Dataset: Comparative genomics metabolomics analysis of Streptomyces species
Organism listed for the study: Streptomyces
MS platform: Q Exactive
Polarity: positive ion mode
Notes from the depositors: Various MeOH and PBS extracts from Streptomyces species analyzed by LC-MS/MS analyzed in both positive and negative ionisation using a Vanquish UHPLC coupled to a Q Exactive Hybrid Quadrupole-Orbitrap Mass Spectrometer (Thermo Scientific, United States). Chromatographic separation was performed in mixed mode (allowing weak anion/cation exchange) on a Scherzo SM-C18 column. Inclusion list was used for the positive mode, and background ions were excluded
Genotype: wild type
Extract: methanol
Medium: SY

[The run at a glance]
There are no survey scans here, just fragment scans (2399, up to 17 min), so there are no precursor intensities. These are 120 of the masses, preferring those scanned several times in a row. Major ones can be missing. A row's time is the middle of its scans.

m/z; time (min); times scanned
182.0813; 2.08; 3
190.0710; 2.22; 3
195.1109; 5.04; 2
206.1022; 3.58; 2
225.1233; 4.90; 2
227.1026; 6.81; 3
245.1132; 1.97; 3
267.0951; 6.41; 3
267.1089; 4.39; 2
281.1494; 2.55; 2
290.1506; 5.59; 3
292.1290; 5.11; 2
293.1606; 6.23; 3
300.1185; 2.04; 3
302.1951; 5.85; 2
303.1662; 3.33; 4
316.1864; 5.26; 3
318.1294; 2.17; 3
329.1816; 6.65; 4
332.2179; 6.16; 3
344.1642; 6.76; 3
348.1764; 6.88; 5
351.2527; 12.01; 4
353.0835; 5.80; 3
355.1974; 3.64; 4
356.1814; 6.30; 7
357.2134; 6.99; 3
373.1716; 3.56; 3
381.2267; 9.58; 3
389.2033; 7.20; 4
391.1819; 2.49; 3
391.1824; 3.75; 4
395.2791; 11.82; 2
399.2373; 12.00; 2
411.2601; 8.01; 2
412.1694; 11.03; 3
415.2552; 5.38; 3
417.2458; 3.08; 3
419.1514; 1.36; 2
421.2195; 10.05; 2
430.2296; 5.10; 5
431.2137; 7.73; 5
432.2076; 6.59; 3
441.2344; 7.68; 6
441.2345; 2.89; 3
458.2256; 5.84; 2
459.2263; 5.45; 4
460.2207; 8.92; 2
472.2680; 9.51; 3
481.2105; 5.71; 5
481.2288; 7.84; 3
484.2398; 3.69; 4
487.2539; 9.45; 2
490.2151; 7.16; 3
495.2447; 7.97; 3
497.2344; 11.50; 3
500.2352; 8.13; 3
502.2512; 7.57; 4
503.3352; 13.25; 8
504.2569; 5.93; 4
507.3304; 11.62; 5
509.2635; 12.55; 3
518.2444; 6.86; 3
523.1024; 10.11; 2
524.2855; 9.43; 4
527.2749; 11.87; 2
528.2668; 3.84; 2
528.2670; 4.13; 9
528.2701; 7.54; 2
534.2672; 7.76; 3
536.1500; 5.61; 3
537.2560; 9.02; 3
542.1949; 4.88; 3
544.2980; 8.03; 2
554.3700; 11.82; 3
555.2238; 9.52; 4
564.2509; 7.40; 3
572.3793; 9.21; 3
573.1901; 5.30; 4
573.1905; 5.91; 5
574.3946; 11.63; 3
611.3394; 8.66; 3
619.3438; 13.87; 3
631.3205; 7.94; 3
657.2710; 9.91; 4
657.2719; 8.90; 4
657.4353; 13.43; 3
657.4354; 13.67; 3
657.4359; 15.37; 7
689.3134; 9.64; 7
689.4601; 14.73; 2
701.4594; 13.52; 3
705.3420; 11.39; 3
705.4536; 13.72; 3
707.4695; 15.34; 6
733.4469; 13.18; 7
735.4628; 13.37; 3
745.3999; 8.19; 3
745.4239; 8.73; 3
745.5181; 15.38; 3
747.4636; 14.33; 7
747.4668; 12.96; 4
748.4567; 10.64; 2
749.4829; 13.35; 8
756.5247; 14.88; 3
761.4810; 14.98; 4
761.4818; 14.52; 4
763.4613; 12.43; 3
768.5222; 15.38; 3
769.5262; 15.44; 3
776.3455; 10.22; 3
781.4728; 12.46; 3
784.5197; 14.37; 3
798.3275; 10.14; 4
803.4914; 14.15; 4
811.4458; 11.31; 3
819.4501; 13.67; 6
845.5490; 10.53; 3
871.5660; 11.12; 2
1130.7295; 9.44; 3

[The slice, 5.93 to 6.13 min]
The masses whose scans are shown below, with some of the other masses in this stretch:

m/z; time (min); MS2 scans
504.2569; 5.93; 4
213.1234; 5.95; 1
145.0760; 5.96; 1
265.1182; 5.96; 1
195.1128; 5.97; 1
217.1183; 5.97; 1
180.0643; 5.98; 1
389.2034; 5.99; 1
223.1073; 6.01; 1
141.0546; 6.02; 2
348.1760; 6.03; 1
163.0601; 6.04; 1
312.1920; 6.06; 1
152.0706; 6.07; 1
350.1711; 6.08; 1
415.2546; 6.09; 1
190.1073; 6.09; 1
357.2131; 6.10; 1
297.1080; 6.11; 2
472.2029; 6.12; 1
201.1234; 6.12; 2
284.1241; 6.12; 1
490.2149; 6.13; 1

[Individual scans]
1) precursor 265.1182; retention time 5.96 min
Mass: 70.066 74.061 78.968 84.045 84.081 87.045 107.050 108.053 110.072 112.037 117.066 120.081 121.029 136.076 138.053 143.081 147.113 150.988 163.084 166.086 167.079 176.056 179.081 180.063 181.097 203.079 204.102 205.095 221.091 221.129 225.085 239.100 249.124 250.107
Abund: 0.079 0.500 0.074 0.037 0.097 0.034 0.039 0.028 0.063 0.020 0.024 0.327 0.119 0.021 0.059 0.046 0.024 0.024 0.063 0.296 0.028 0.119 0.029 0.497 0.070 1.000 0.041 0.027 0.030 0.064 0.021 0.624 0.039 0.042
Ion C13H17N2O4+, likely [M+H]+ of C13H16N2O4; structure open. Much of the strong signal is not assigned to this ion.

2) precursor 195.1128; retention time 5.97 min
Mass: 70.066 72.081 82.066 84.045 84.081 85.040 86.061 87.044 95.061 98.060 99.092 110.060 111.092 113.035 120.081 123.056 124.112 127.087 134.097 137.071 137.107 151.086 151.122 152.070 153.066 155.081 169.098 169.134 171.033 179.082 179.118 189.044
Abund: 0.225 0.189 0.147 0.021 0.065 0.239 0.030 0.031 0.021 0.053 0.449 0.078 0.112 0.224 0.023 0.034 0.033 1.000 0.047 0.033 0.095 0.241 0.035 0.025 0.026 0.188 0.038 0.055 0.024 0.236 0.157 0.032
Tentative composition C10H15N2O2+. Confidence 0.65.
Peaks:
- m/z 70.066 C4H8N+
- m/z 72.081 C4H10N+
- m/z 82.066 C5H8N+
- m/z 84.081 C5H10N+
- m/z 85.040 C3H5N2O+
- m/z 98.060 C5H8NO+ loss of C5H7NO
- m/z 99.092 C5H11N2+ loss of C5H4O2
- m/z 110.060 C6H8NO+ loss of C4H7NO
- m/z 111.092 C6H11N2+ loss of C4H4O2
- m/z 113.035 C4H5N2O2+ loss of C6H10
- m/z 127.087 C6H11N2O+ loss of C4H4O
- m/z 134.097 C9H12N+ loss of CH3NO2
- m/z 137.107 C8H13N2+ loss of C2H2O2
- m/z 151.086 C8H11N2O+ loss of C2H4O
- m/z 155.081 C7H11N2O2+ loss of C3H4
- m/z 179.082 C9H11N2O2+ loss of CH4

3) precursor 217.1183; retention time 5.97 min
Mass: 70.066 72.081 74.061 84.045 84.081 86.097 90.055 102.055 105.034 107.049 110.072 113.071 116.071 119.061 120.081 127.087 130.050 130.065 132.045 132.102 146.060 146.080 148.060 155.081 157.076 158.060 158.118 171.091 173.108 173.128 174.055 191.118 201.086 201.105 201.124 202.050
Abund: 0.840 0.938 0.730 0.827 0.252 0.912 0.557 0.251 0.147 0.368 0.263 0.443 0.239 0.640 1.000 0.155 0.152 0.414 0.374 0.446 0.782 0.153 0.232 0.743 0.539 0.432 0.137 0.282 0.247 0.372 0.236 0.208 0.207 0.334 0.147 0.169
Ion C9H17N2O4+, likely [M+H]+ of C9H16N2O4; structure open. Confidence 0.84.
Peaks:
- m/z 70.066 C4H8N+
- m/z 72.081 C4H10N+
- m/z 74.061 C3H8NO+
- m/z 84.045 C4H6NO+
- m/z 84.081 C5H10N+
- m/z 86.097 C5H12N+
- m/z 90.055 C3H8NO2+
- m/z 102.055 C4H8NO2+
- m/z 105.034 C7H5O+
- m/z 107.049 C7H7O+
- m/z 113.071 C5H9N2O+
- m/z 116.071 C5H10NO2+
- m/z 119.061 C7H7N2+
- m/z 120.081 C8H10N+
- m/z 127.087 C6H11N2O+ loss of C3H6O3
- m/z 130.050 C5H8NO3+ loss of C4H9NO
- m/z 132.045 C8H6NO+
- m/z 132.102 C6H14NO2+ loss of C3H3NO2
- m/z 146.060 C9H8NO+
- m/z 148.060 C5H10NO4+ loss of C4H7N
- m/z 155.081 C7H11N2O2+ loss of C2H6O2
- m/z 158.118 C8H16NO2+ loss of CHNO2
- m/z 173.128 C8H17N2O2+ loss of CO2
Structure candidates for C9H16N2O4 [M+H]+, most likely first:
- CC(NC(=O)C(NC=O)C(C)C)C(=O)O (in silico) 0.07
- prolylthreonine, CC(O)C(NC(=O)C1CCCN1)C(=O)O 0.05
- other 0.88

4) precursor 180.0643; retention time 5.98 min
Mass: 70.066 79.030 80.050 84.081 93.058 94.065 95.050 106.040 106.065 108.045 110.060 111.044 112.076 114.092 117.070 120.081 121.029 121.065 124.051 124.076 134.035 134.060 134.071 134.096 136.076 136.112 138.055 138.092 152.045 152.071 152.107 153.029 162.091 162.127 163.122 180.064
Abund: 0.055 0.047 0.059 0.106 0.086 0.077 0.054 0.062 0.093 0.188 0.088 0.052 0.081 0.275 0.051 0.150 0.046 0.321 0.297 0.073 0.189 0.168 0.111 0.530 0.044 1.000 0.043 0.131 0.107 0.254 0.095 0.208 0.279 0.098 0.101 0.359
Neutral losses: CO to 152.071, CH2O2 to 134.060. Small ions: 152.071 C8H10NO2+, 152.045 C6H6N3O2+, 134.071 C7H8N3+, 134.060 C8H8NO+, 124.076 C7H10NO+, 124.051 C5H6N3O+, 121.065 C8H9O+, 120.081 C8H10N+, 117.070 C9H9+, 112.076 C6H10NO+, 111.044 C6H7O2+, 110.060 C6H8NO+, 108.045 C6H6NO+, 106.065 C7H8N+, 106.040 C5H4N3+, 95.050 C6H7O+, 94.065 C6H8N+, 84.081 C5H10N+, 80.050 C5H6N+, 70.066 C4H8N+. No formula scored well. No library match.

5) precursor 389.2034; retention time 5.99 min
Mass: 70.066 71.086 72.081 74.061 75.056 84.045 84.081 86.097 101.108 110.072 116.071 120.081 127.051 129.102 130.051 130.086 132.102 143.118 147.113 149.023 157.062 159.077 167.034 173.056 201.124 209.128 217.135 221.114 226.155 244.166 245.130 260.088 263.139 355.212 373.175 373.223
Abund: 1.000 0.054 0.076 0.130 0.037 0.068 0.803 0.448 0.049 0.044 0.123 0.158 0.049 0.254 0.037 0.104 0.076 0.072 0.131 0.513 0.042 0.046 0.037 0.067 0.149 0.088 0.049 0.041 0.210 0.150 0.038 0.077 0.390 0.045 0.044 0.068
Tentative composition C16H29N4O7+. This ion alone may not settle the call. Confidence 0.74.
Peaks:
- m/z 70.066 C4H8N+
- m/z 71.086 C5H11+
- m/z 72.081 C4H10N+
- m/z 74.061 C3H8NO+
- m/z 84.045 C4H6NO+
- m/z 84.081 C5H10N+
- m/z 86.097 C5H12N+
- m/z 101.108 C5H13N2+
- m/z 110.072 C5H8N3+
- m/z 116.071 C5H10NO2+
- m/z 120.081 C8H10N+
- m/z 127.051 C5H7N2O2+
- m/z 129.102 C6H13N2O+
- m/z 130.086 C6H12NO2+
- m/z 132.102 C6H14NO2+
- m/z 143.118 C7H15N2O+
- m/z 147.113 C6H15N2O2+
- m/z 149.023 C8H5O3+
- m/z 157.062 C6H9N2O3+
- m/z 159.077 C6H11N2O3+
- m/z 173.056 C6H9N2O4+
- m/z 201.124 C9H17N2O3+
- m/z 209.128 C11H17N2O2+
- m/z 221.114 C8H17N2O5+
- m/z 226.155 C11H20N3O2+
- m/z 244.166 C11H22N3O3+
- m/z 260.088 C9H14N3O6+
- m/z 263.139 C14H19N2O3+

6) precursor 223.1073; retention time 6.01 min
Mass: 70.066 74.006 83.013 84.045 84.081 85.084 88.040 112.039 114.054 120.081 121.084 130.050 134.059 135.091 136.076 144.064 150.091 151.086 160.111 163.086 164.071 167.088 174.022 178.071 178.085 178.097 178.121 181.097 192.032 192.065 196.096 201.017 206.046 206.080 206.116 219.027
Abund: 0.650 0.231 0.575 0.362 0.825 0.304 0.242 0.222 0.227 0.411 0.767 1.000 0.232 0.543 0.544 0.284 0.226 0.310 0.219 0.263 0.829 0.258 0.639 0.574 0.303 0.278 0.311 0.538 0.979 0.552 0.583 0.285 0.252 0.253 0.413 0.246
Neutral losses: HCN to 196.096, CH5N to 192.065, C2H2O to 181.097, CH3NO to 178.085. Small ions: 136.076 C8H10NO+, 130.050 C5H8NO3+, 120.081 C8H10N+, 88.040 C3H6NO2+, 84.081 C5H10N+, 84.045 C4H6NO+, 83.013 C4H3O2+. No formula scored well. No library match.

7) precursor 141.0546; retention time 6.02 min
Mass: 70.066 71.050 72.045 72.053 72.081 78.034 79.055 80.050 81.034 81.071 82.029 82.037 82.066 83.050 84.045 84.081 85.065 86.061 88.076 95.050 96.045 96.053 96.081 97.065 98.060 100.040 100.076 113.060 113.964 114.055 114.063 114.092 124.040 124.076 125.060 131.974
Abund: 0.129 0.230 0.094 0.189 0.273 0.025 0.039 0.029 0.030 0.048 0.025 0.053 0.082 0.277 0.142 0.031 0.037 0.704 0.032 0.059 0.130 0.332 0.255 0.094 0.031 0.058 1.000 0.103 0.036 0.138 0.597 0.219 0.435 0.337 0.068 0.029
Neutral losses: CO to 113.060. Small ions: 125.060 C7H9O2+, 113.060 C6H9O2+, 100.040 C4H6NO2+, 97.065 C6H9O+, 96.045 C5H6NO+, 95.050 C6H7O+, 84.045 C4H6NO+, 83.050 C5H7O+. No formula scored well. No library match.

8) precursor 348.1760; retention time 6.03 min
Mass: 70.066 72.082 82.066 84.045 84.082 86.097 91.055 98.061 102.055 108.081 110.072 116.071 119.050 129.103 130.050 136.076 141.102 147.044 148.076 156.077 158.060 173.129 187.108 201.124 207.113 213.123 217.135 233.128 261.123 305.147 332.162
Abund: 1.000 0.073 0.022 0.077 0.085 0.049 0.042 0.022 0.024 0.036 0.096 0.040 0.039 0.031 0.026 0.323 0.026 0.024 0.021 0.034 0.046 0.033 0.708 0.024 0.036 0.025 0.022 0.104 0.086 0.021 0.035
Tentative composition C14H26N3O7+. Confidence 0.77.
Peaks:
- m/z 70.066 C4H8N+
- m/z 72.082 C4H10N+
- m/z 84.045 C4H6NO+
- m/z 84.082 C5H10N+
- m/z 86.097 C5H12N+
- m/z 91.055 C7H7+
- m/z 110.072 C5H8N3+
- m/z 136.076 C8H10NO+
- m/z 158.060 C10H8NO+
- m/z 187.108 C8H15N2O3+
- m/z 233.128 C13H17N2O2+

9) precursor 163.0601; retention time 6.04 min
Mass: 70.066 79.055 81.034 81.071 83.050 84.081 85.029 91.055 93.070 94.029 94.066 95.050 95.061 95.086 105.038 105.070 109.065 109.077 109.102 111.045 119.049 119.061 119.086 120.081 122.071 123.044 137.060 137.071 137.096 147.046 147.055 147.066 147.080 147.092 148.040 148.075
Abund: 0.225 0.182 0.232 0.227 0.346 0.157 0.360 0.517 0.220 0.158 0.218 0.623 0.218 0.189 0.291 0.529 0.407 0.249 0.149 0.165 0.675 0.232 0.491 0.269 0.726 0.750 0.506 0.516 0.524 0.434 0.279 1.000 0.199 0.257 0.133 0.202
Small ions: 119.061 C7H7N2+, 111.045 C6H7O2+, 109.065 C7H9O+, 95.061 C5H7N2+, 95.050 C6H7O+, 94.066 C6H8N+, 93.070 C7H9+, 91.055 C7H7+, 85.029 C4H5O2+, 84.081 C5H10N+, 83.050 C5H7O+. No formula scored well. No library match.

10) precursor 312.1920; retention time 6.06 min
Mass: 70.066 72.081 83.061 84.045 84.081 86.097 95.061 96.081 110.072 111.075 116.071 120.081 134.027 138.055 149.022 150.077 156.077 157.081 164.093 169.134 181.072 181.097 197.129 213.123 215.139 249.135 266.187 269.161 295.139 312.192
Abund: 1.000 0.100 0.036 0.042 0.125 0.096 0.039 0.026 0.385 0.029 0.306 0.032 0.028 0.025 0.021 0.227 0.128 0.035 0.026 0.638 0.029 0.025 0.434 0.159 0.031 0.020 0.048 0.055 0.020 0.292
Ion C15H26N3O4+, likely [M+H]+ of C15H25N3O4; structure open. Confidence 0.96.
Peaks:
- m/z 70.066 C4H8N+
- m/z 72.081 C4H10N+
- m/z 84.045 C4H6NO+
- m/z 84.081 C5H10N+
- m/z 86.097 C5H12N+
- m/z 110.072 C5H8N3+
- m/z 116.071 C5H10NO2+
- m/z 156.077 C6H10N3O2+
- m/z 169.134 C9H17N2O+
- m/z 197.129 C10H17N2O2+
- m/z 213.123 C10H17N2O3+ loss of C5H9NO
- m/z 266.187 C14H24N3O2+ loss of CH2O2
- m/z 312.192 precursor

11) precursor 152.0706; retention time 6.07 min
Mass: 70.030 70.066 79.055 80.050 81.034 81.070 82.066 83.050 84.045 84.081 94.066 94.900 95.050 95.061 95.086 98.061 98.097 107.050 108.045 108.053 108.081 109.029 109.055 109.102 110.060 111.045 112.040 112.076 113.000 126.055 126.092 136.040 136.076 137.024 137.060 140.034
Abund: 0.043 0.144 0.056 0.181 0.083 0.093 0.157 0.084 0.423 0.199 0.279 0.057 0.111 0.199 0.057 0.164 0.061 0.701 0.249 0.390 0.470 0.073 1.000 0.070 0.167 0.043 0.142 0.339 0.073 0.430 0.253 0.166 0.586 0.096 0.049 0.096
The ion is C8H10NO2+. Confidence 0.99.
Peaks:
- m/z 70.030 C3H4NO+ loss of C5H6O
- m/z 70.066 C4H8N+ loss of C4H2O2
- m/z 79.055 C6H7+ loss of C2H3NO2
- m/z 80.050 C5H6N+ loss of C3H4O2
- m/z 81.034 C5H5O+ loss of C3H5NO
- m/z 81.070 C6H9+ loss of C2HNO2
- m/z 82.066 C5H8N+ loss of C3H2O2
- m/z 83.050 C5H7O+ loss of C3H3NO
- m/z 84.045 C4H6NO+ loss of C4H4O
- m/z 94.066 C6H8N+ loss of C2H2O2
- m/z 95.050 C6H7O+ loss of C2H3NO
- m/z 98.061 C5H8NO+ loss of C3H2O
- m/z 107.050 C7H7O+ loss of CH3NO
- m/z 108.045 C6H6NO+ loss of C2H4O
- m/z 108.081 C7H10N+ loss of CO2
- m/z 109.029 C6H5O2+ loss of C2H5N
- m/z 111.045 C6H7O2+ loss of C2H3N
- m/z 112.040 C5H6NO2+ loss of C3H4
- m/z 126.055 C6H8NO2+ loss of C2H2
- m/z 136.040 C7H6NO2+ loss of CH4

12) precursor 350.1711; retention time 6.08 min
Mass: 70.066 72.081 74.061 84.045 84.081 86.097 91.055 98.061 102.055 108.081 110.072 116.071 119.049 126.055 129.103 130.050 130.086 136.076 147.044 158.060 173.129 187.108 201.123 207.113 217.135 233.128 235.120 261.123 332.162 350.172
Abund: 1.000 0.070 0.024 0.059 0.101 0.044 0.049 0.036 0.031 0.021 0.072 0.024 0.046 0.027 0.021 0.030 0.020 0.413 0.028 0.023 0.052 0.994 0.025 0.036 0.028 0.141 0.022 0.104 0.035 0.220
[M+H]+ of C17H23N3O5; a weak lead is Tyr-Pro-Ala, CC(NC(=O)C1CCCN1C(=O)C(N)Cc1ccc(O)cc1)C(=O)O or something close to it. Confidence 0.63.
Peaks:
- m/z 70.066 C4H8N+
- m/z 72.081 C4H10N+
- m/z 84.045 C4H6NO+
- m/z 84.081 C5H10N+
- m/z 86.097 C5H12N+
- m/z 91.055 C7H7+
- m/z 110.072 C5H8N3+
- m/z 119.049 C8H7O+
- m/z 136.076 C8H10NO+
- m/z 173.129 C8H17N2O2+
- m/z 187.108 C8H15N2O3+
- m/z 233.128 C13H17N2O2+
- m/z 261.123 C14H17N2O3+ loss of C3H7NO2
- m/z 350.172 precursor

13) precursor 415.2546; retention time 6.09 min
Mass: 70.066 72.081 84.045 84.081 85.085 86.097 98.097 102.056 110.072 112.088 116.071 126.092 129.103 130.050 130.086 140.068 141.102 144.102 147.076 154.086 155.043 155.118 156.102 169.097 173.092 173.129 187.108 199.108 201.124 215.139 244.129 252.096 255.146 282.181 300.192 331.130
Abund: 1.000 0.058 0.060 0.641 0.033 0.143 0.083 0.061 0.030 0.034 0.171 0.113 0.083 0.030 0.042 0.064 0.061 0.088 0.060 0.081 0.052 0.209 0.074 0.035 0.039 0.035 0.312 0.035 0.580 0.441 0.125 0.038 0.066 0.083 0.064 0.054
Ion C19H35N4O6+, likely [M+H]+ of C19H34N4O6; structure open. Confidence 0.99.
Peaks:
- m/z 70.066 C4H8N+
- m/z 72.081 C4H10N+
- m/z 84.045 C4H6NO+
- m/z 84.081 C5H10N+
- m/z 86.097 C5H12N+
- m/z 98.097 C6H12N+
- m/z 102.056 C4H8NO2+
- m/z 116.071 C5H10NO2+
- m/z 126.092 C7H12NO+
- m/z 129.103 C6H13N2O+
- m/z 130.086 C6H12NO2+
- m/z 141.102 C7H13N2O+
- m/z 144.102 C7H14NO2+
- m/z 147.076 C5H11N2O3+
- m/z 154.086 C8H12NO2+
- m/z 155.118 C8H15N2O+
- m/z 156.102 C8H14NO2+
- m/z 187.108 C8H15N2O3+
- m/z 201.124 C9H17N2O3+
- m/z 215.139 C10H19N2O3+
- m/z 244.129 C10H18N3O4+
- m/z 255.146 C11H19N4O3+
- m/z 282.181 C14H24N3O3+
- m/z 300.192 C14H26N3O4+

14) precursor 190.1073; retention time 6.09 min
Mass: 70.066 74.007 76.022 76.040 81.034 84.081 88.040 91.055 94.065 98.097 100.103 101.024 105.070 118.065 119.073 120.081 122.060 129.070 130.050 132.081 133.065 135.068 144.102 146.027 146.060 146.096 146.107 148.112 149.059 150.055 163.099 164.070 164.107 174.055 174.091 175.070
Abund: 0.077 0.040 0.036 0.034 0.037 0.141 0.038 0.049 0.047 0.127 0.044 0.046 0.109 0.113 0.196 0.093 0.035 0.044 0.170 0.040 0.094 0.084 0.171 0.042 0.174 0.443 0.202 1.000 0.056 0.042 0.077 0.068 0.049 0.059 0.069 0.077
Tentative composition C8H16NO4+. Much of the strong signal is not assigned to this ion.

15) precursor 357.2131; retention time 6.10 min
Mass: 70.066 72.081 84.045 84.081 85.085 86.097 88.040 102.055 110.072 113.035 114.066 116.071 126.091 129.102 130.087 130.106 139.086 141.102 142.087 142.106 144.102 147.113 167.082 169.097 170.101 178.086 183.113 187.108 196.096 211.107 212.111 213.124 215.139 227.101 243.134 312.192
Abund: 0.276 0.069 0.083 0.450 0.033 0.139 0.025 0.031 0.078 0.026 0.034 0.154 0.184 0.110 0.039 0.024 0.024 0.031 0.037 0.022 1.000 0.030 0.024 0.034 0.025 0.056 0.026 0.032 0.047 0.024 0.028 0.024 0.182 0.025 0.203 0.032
Ion C16H29N4O5+, likely [M+H]+ of C16H28N4O5; structure open. Confidence 0.78.
Peaks:
- m/z 70.066 C4H8N+
- m/z 72.081 C4H10N+
- m/z 84.045 C4H6NO+
- m/z 84.081 C5H10N+
- m/z 86.097 C5H12N+
- m/z 110.072 C5H8N3+
- m/z 116.071 C5H10NO2+
- m/z 126.091 C7H12NO+
- m/z 129.102 C6H13N2O+
- m/z 144.102 C7H14NO2+
- m/z 178.086 C10H12NO2+
- m/z 215.139 C10H19N2O3+
- m/z 243.134 C11H19N2O4+

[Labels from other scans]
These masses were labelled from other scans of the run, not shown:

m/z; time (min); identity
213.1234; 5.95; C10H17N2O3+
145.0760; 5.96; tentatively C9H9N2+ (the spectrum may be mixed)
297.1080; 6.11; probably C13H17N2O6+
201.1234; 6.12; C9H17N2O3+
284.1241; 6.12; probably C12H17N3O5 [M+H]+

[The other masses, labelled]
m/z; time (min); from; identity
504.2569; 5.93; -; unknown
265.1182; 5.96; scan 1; probably C13H16N2O4 [M+H]+ (the spectrum may be mixed)
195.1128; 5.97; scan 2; tentatively C10H15N2O2+
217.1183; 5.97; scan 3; probably C9H16N2O4 [M+H]+
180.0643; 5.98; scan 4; unknown
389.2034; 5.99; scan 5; tentatively C16H29N4O7+
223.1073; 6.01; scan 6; unknown
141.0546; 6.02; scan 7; unknown
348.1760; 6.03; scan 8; tentatively C14H26N3O7+
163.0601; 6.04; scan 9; unknown
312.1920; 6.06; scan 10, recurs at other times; probably C15H25N3O4 [M+H]+ (perhaps background, or a peak's tail)
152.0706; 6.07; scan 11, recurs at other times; C8H10NO2+ (perhaps background, or a peak's tail)
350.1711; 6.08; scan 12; tentatively Tyr-Pro-Ala or an isomer, C17H23N3O5 [M+H]+
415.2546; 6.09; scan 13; probably C19H34N4O6 [M+H]+
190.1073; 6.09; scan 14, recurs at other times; tentatively C8H16NO4+ (the spectrum may be mixed) (perhaps background, or a peak's tail)
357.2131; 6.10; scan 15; probably C16H28N4O5 [M+H]+
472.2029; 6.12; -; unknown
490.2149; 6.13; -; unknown